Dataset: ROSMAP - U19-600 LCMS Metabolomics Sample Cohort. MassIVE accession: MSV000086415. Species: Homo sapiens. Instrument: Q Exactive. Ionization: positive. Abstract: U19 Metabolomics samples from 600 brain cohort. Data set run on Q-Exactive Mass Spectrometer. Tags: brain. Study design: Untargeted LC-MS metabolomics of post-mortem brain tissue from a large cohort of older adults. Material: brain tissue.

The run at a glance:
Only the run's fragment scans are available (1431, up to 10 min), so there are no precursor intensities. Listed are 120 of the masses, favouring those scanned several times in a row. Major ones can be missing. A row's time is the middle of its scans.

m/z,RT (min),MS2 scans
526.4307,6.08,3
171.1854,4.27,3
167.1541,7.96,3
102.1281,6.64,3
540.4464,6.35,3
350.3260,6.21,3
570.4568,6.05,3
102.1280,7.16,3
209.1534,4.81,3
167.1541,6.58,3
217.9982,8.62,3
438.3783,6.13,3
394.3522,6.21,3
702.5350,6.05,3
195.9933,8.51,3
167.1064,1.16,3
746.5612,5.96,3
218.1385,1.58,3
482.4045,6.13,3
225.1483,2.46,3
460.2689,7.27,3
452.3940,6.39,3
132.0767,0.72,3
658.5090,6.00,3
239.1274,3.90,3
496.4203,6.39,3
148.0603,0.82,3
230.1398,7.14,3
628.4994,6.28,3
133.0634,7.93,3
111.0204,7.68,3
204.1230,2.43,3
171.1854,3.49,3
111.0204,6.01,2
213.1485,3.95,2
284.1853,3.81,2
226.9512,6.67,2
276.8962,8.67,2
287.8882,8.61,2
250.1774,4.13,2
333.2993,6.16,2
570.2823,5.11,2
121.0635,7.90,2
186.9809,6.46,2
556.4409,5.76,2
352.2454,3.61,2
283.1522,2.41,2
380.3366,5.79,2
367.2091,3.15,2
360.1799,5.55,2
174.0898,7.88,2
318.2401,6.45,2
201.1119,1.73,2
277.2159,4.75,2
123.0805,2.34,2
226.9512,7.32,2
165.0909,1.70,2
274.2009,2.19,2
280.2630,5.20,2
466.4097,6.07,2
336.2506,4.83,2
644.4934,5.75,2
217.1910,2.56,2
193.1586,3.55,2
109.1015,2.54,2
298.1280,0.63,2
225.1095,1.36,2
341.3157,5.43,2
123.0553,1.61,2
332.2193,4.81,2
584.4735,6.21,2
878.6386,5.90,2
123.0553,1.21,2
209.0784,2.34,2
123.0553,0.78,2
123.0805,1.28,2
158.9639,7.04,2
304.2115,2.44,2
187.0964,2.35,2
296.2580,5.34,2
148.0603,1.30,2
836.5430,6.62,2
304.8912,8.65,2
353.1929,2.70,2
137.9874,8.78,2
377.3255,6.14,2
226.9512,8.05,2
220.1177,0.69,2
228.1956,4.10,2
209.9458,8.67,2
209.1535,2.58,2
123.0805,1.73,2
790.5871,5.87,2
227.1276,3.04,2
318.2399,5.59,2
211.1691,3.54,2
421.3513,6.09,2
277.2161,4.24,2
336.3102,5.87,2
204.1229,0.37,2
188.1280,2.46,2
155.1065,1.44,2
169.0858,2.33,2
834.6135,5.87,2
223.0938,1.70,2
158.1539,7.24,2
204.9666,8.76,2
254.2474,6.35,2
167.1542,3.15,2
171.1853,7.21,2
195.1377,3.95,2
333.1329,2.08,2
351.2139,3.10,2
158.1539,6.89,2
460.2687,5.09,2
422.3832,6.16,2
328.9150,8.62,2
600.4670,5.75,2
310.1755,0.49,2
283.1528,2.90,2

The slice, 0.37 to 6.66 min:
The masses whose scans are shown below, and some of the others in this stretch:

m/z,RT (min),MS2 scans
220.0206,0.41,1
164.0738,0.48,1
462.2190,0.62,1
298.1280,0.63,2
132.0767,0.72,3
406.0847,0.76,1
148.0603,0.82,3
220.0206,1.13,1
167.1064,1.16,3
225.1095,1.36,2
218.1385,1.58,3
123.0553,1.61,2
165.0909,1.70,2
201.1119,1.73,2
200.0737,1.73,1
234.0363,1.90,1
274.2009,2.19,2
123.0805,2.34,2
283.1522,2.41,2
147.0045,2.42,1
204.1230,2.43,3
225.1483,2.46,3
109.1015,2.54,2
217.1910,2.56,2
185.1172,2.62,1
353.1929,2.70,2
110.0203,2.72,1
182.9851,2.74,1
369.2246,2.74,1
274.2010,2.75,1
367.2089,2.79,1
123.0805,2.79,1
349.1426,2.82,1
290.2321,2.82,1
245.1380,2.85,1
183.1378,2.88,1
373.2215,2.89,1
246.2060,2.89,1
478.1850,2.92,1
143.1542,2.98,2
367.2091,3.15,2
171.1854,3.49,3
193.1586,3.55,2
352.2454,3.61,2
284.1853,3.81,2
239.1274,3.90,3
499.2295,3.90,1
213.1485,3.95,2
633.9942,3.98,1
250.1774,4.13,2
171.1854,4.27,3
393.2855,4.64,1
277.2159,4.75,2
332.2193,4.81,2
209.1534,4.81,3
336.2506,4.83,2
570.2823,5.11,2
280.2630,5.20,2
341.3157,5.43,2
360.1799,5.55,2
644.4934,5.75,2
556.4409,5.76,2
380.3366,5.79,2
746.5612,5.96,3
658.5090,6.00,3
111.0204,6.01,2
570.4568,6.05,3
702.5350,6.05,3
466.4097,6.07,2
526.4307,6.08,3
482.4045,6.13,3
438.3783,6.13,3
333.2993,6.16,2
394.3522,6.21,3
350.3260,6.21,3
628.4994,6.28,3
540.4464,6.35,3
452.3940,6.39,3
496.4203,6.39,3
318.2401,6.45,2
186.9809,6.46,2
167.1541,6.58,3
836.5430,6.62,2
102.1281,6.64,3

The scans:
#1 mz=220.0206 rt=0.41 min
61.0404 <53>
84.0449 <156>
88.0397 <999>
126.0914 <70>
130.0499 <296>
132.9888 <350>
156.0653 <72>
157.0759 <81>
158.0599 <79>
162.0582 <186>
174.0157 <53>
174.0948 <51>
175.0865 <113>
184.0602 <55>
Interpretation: Ranked ion formulas (unconfirmed): C6H10N3O2S2+ 0.78. Top candidate: [M+H]+ of C6H9N3O2S2. Under C6H10N3O2S2+: peaks explained: 174.0157 C5H8N3S2+, 132.9888 C3H5N2S2+, 88.0397 C3H6NO2+, 84.0449 C4H6NO+. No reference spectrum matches.

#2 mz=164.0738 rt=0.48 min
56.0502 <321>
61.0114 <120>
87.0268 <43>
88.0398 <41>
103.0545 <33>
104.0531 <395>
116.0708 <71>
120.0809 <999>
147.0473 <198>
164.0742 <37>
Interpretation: Composition C6H14NO2S+; not identified further. Confidence 1.00. Likely class: Carboxylic acids and derivatives.
Annotated peaks:
  56.0502 = C3H6N+
  61.0114 = C2H5S+
  87.0268 = C4H7S+
  88.0398 = C3H6NO2+
  104.0531 = C4H10NS+
  116.0708 = C5H10NO2+
  147.0473 = C6H11O2S+
  164.0742 = C6H14NO2S+ precursor

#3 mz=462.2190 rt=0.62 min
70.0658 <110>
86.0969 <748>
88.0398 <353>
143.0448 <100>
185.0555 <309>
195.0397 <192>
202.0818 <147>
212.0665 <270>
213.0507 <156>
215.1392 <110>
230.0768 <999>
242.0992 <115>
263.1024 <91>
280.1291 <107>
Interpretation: Fragments with one fitting formula: 88.0398 C3H6NO2+, 86.0969 C5H12N+. Commonly read as 86.0969 (leucine or isoleucine immonium), though other structures fit. No formula scored well. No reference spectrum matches.

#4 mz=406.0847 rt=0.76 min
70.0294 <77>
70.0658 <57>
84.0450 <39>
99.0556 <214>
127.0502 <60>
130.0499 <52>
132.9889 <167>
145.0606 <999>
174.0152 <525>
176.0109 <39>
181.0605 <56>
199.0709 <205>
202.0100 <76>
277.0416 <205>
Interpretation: Fragments with one fitting formula: 145.0606 C5H9N2O3+, 130.0499 C5H8NO3+, 127.0502 C5H7N2O2+, 99.0556 C4H7N2O+. No formula scored well. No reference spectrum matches.

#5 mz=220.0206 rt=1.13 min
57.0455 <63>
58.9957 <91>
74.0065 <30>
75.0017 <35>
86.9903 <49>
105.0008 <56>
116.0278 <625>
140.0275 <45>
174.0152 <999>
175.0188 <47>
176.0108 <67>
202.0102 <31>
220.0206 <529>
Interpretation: Best ion formula, uncertain: C6H10N3O2S2+. Confidence 0.65.
Annotated peaks:
  57.0455 = C2H5N2+
  58.9957 = C2H3S+
  86.9903 = C3H3OS+
  105.0008 = C3H5O2S+
  116.0278 = C3H6N3S+
  140.0275 = C5H6N3S+
  174.0152 = C5H8N3S2+
  220.0206 = C6H10N3O2S2+ precursor

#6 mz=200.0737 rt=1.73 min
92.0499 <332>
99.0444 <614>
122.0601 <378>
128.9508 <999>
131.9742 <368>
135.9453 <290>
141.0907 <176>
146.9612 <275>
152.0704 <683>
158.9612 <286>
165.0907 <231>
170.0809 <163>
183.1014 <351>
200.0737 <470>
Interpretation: Best ion formula, uncertain: C9H14NO2S+.

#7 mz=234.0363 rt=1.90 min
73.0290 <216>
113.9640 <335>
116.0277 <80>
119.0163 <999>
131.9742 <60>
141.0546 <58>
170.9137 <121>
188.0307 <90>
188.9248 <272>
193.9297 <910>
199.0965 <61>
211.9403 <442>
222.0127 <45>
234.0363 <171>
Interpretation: Fragments with one fitting formula: 141.0546 C7H9O3+, 73.0290 C3H5O2+. No formula scored well. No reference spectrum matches.

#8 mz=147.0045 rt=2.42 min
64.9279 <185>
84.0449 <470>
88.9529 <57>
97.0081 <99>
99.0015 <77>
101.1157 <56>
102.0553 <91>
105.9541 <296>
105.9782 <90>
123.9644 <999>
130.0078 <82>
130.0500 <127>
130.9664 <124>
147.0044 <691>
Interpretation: No formula scored well. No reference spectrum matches.

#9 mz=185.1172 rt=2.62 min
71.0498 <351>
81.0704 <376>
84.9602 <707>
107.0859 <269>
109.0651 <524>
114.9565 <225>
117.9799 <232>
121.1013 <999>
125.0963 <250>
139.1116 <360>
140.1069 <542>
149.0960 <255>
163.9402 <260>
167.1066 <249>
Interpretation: Neutral losses: 2 H2O to 149.0960, CH2O2 to 139.1116, C2H4O2 to 125.0963, CH2O2 + H2O to 121.1013. Fragments with one fitting formula: 140.1069 C8H14NO+, 139.1116 C9H15O+, 125.0963 C8H13O+, 121.1013 C9H13+, 109.0651 C7H9O+, 107.0859 C8H11+, 81.0704 C6H9+. No formula scored well. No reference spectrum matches.

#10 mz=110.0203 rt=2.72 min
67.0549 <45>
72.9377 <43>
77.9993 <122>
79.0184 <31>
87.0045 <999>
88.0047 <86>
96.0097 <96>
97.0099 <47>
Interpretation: Reads as inorganic or metal-containing ion. This scan alone may not settle the call. Confidence 0.89.

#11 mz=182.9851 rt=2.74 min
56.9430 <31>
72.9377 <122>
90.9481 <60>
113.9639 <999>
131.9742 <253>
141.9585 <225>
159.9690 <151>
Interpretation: Reads as inorganic or metal-containing ion. Confidence 0.80.

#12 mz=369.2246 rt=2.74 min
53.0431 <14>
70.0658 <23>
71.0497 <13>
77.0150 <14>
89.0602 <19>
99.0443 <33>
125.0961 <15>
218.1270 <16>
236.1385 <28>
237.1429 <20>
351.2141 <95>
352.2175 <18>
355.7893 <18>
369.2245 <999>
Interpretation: Neutral losses: H2O to 351.2141. Fragments with one fitting formula: 125.0961 C8H13O+, 99.0443 C5H7O2+, 89.0602 C4H9O2+, 71.0497 C4H7O+. Commonly read as 89.0602 (polyethylene glycol unit), though other structures fit. No formula scored well. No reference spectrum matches.

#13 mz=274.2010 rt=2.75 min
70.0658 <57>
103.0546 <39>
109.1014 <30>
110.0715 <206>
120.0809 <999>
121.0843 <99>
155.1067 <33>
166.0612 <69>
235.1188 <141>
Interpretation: Best ion formula, uncertain: C14H28NO4+. This scan alone may not settle the call. Confidence 0.80.
Annotated peaks:
  70.0658 = C4H8N+
  120.0809 = C8H10N+

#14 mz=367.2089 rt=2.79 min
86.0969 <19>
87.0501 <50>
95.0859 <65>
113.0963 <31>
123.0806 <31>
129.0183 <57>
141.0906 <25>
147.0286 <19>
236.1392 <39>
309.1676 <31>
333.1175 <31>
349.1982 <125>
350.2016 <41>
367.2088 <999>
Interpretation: Fragments with one fitting formula: 129.0183 C5H5O4+, 123.0806 C8H11O+, 113.0963 C7H13O+, 95.0859 C7H11+, 86.0969 C5H12N+. Commonly read as 86.0969 (leucine or isoleucine immonium), though other structures fit. No formula scored well. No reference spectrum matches.

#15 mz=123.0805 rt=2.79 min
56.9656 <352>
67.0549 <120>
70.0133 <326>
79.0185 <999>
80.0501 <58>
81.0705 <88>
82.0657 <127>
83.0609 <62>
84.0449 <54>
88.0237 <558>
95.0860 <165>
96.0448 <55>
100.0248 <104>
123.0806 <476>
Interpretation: Likely formula C8H10O ([M+H]+, ion C8H11O+).

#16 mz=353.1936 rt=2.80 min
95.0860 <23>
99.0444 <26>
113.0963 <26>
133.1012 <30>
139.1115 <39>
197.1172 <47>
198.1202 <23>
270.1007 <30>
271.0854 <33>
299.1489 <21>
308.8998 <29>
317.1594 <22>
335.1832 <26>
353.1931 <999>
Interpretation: Best ion formula, uncertain: C17H30NaO6+. This scan alone may not settle the call. Confidence 0.74.
Annotated peaks:
  95.0860 = C7H11+
  99.0444 = C5H7O2+
  113.0963 = C7H13O+
  133.1012 = C10H13+
  139.1115 = C9H15O+
  197.1172 = C11H17O3+
  335.1832 = C17H28NaO5+
  353.1931 = C17H30NaO6+ precursor

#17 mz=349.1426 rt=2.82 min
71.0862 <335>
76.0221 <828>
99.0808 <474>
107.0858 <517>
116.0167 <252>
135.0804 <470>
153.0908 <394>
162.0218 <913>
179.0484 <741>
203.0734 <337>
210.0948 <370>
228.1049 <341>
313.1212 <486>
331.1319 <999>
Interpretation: Likely formula C14H24N2O6S ([M+H]+, ion C14H25N2O6S+). Confidence 0.89. Likely class: Carboxylic acids and derivatives.
Structure candidates for C14H24N2O6S [M+H]+, most likely first:
  10% CCCCCC(=O)C(CC(=O)O)SCC(N)C(=O)NCC(=O)O (in silico)
  90% something else
Annotated peaks:
  71.0862 = C5H11+
  76.0221 = C2H6NS+
  99.0808 = C6H11O+
  107.0858 = C8H11+
  116.0167 = C4H6NOS+
  135.0804 = C9H11O+
  153.0908 = C9H13O2+
  162.0218 = C5H8NO3S+
  179.0484 = C5H11N2O3S+
  203.0734 = C9H15O3S+
  210.0948 = C11H16NOS+
  228.1049 = C11H18NO2S+
  331.1319 = C14H23N2O5S+

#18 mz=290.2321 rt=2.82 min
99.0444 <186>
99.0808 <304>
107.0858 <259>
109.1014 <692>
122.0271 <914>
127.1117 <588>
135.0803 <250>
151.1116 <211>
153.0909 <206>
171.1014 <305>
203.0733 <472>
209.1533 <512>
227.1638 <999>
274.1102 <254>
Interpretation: Likely formula C15H28O4 ([M+NH4]+, ion C15H32NO4+). Confidence 0.83.
Annotated peaks:
  99.0444 = C5H7O2+
  99.0808 = C6H11O+
  107.0858 = C8H11+
  109.1014 = C8H13+
  127.1117 = C8H15O+
  135.0803 = C9H11O+
  151.1116 = C10H15O+
  153.0909 = C9H13O2+
  209.1533 = C13H21O2+
  227.1638 = C13H23O3+

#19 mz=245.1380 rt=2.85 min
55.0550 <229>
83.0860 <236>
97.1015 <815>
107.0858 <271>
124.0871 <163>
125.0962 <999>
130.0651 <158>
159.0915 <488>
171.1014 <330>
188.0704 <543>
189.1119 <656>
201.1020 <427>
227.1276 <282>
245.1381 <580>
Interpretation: Likely formula C12H20O5 ([M+H]+, ion C12H21O5+). This scan alone may not settle the call. Confidence 0.81.
Annotated peaks:
  55.0550 = C4H7+
  83.0860 = C6H11+
  97.1015 = C7H13+
  107.0858 = C8H11+
  125.0962 = C8H13O+
  171.1014 = C9H15O3+
  189.1119 = C9H17O4+
  227.1276 = C12H19O4+
  245.1381 = C12H21O5+ precursor

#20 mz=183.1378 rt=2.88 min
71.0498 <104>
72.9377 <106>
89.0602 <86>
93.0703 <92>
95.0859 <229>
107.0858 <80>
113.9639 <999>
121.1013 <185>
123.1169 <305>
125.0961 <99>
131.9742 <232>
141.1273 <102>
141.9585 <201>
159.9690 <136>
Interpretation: Likely formula C11H18O2 ([M+H]+, ion C11H19O2+). Some main peaks are unassigned, so the spectrum may be mixed.

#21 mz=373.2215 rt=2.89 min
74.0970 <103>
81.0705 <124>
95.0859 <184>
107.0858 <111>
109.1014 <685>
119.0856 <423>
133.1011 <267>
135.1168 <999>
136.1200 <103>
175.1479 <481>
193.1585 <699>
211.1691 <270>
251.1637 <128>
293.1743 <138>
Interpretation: Neutral losses: C6H10O5 to 211.1691, C6H12O6 to 193.1585. Fragments with one fitting formula: 135.1168 C10H15+, 133.1011 C10H13+, 119.0856 C9H11+, 109.1014 C8H13+, 107.0858 C8H11+, 95.0859 C7H11+, 81.0705 C6H9+, 74.0970 C4H12N+. No formula scored well. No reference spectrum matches.

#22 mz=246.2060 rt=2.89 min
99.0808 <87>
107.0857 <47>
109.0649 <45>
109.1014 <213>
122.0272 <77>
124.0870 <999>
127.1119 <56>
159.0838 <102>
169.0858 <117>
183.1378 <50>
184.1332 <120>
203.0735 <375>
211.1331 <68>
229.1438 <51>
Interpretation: Best ion formula, uncertain: C13H28NO3+. This scan alone may not settle the call.

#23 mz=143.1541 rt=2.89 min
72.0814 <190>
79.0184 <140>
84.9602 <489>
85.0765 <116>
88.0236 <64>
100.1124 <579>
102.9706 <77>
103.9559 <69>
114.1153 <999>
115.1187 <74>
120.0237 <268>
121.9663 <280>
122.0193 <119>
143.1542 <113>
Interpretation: Likely formula C8H18N2 ([M+H]+, ion C8H19N2+). Confidence 0.83.
Annotated peaks:
  72.0814 = C4H10N+
  85.0765 = C4H9N2+
  100.1124 = C6H14N+
  143.1542 = C8H19N2+ precursor

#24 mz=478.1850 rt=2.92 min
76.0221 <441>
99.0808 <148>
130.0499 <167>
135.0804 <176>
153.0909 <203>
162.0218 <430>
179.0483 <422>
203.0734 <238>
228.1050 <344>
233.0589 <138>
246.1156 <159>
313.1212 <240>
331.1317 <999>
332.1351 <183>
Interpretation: Likely formula C19H31N3O9S ([M+H]+, ion C19H32N3O9S+). Confidence 0.98. Likely class: Carboxylic acids and derivatives.
Structure candidates for C19H31N3O9S [M+H]+, most likely first:
  5% CCCCCC(=O)C(CC(=O)O)SCC(NC(=O)CCC(N)C(=O)O)C(=O)NCC(=O)O (in silico)
  4% NC(CCC(=O)NC(CSC1CC(=O)OC1CCCCCO)C(=O)NCC(=O)O)C(=O)O (in silico)
  3% CCCCCC(=O)CC(SCC(NC(=O)CCC(N)C(=O)O)C(=O)NCC(=O)O)C(=O)O (in silico)
  88% something else
Annotated peaks:
  76.0221 = C2H6NS+
  99.0808 = C6H11O+
  130.0499 = C5H8NO3+
  135.0804 = C9H11O+
  153.0909 = C9H13O2+
  162.0218 = C5H8NO3S+
  179.0483 = C5H11N2O3S+
  228.1050 = C11H18NO2S+

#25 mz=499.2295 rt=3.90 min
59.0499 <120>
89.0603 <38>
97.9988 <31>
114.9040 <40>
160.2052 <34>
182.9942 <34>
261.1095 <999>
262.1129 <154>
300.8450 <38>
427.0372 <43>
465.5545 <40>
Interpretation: Likely formula C13H18O4 ([2M+Na]+, ion C26H36NaO8+). Another ion of the same compound would help confirm this. Confidence 0.90.
Annotated peaks:
  59.0499 = C3H7O+
  261.1095 = C13H18NaO4+

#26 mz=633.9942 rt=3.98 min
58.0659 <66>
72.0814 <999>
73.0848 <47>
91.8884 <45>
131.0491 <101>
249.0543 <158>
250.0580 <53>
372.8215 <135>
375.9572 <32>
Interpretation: Fragments with one fitting formula: 131.0491 C9H7O+, 72.0814 C4H10N+. No formula scored well. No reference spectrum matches.

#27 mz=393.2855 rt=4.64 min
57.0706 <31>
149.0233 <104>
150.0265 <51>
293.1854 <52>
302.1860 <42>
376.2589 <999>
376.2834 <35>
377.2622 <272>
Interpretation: Best ion formula, uncertain: C21H37N4O3+.

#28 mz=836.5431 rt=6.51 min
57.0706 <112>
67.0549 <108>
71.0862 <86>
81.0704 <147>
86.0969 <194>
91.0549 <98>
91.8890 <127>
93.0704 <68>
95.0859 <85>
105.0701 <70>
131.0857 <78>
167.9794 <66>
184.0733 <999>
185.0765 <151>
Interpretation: Best ion formula, uncertain: C46H79NO10P+. Confidence 0.69. Likely class: Glycerophospholipids.
Annotated peaks:
  57.0706 = C4H9+
  67.0549 = C5H7+
  71.0862 = C5H11+
  81.0704 = C6H9+
  86.0969 = C5H12N+
  91.0549 = C7H7+
  93.0704 = C7H9+
  95.0859 = C7H11+
  105.0701 = C8H9+
  131.0857 = C10H11+
  184.0733 = C5H15NO4P+

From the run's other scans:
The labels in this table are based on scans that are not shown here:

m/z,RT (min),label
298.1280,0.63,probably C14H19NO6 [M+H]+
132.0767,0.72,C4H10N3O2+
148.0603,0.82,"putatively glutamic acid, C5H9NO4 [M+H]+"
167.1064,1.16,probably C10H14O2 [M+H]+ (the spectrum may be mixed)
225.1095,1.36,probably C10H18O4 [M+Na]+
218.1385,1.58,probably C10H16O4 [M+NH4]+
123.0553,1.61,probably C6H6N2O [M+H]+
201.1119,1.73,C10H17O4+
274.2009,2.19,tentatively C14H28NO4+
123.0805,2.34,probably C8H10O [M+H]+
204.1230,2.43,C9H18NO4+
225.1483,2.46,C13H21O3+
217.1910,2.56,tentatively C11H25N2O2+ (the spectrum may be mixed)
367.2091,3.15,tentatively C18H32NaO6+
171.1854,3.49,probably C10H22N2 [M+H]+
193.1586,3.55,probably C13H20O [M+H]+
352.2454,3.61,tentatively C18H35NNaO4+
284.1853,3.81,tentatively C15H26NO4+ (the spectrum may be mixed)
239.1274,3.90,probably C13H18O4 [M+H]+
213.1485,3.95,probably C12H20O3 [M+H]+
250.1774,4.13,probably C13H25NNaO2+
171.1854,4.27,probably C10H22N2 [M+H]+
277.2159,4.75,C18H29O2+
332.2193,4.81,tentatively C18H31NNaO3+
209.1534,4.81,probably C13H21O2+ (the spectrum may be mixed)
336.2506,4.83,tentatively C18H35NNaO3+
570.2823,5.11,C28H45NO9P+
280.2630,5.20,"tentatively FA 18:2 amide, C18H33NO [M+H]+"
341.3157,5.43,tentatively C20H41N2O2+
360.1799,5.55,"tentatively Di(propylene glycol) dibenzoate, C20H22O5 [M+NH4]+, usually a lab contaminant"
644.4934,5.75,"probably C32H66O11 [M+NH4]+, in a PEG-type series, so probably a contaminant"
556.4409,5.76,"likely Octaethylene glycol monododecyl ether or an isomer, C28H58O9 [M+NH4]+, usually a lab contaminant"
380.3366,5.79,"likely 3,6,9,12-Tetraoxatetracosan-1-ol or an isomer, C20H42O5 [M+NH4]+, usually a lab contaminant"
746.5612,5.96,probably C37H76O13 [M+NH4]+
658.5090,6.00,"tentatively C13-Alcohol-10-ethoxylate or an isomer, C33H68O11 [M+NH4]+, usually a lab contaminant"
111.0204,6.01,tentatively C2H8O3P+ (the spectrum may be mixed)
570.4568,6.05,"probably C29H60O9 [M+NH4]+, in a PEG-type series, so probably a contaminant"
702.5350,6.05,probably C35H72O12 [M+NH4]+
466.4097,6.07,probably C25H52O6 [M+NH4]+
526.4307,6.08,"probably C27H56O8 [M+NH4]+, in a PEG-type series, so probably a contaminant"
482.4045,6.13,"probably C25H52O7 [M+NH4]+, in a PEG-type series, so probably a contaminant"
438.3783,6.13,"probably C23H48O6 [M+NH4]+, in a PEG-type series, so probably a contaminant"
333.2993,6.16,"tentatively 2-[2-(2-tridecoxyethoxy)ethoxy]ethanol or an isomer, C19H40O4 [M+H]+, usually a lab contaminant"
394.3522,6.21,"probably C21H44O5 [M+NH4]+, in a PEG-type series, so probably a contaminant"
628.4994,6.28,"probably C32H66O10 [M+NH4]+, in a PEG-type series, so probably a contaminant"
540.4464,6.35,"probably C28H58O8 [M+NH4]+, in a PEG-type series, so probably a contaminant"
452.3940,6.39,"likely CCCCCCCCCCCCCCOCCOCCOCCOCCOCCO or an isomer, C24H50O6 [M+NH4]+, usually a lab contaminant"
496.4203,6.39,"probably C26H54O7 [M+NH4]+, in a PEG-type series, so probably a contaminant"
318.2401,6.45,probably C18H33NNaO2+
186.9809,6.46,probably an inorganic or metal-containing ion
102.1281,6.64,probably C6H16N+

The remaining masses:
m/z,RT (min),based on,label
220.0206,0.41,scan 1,unlabelled
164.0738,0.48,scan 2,C6H14NO2S+
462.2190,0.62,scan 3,unlabelled
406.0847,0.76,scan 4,unlabelled
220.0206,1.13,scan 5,tentatively C6H10N3O2S2+
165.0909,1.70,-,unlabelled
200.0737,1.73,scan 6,tentatively C9H14NO2S+
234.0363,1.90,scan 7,unlabelled
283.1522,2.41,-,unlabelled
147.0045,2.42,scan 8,unlabelled
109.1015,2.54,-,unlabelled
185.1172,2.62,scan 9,unlabelled
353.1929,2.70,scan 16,tentatively C17H30NaO6+
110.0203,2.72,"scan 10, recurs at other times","probably an inorganic or metal-containing ion (perhaps background, or a peak's tail)"
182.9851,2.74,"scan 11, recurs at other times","probably an inorganic or metal-containing ion (perhaps background, or a peak's tail)"
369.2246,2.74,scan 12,unlabelled
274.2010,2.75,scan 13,tentatively C14H28NO4+
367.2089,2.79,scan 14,unlabelled
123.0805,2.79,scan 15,probably C8H10O [M+H]+
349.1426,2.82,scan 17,probably C14H24N2O6S [M+H]+
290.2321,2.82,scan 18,probably C15H28O4 [M+NH4]+
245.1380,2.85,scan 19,probably C12H20O5 [M+H]+
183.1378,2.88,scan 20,probably C11H18O2 [M+H]+ (the spectrum may be mixed)
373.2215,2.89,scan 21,unlabelled
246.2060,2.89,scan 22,tentatively C13H28NO3+
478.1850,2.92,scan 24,probably C19H31N3O9S [M+H]+
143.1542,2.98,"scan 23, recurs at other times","probably C8H18N2 [M+H]+ (perhaps background, or a peak's tail)"
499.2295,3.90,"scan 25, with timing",probably [2M+Na]+ of the molecule that gives 239.1274 (C13H18O4)
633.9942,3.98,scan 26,unlabelled
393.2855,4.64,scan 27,tentatively C21H37N4O3+
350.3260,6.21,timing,"probably [M+NH4]+ of the molecule that gives 333.2993 (tentatively 2-[2-(2-tridecoxyethoxy)ethoxy]ethanol or an isomer), usually a lab contaminant"
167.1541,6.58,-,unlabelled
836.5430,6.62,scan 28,tentatively C46H79NO10P+

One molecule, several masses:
- At 3.90 min, 2 masses probably come from one molecule, C13H18O4: 239.1274 [M+H]+ and 499.2295 [2M+Na]+.
- At 6.16 min, 2 masses probably come from one molecule, tentatively 2-[2-(2-tridecoxyethoxy)ethoxy]ethanol or an isomer (C19H40O4), usually a lab contaminant: 333.2993 [M+H]+ and 350.3260 [M+NH4]+.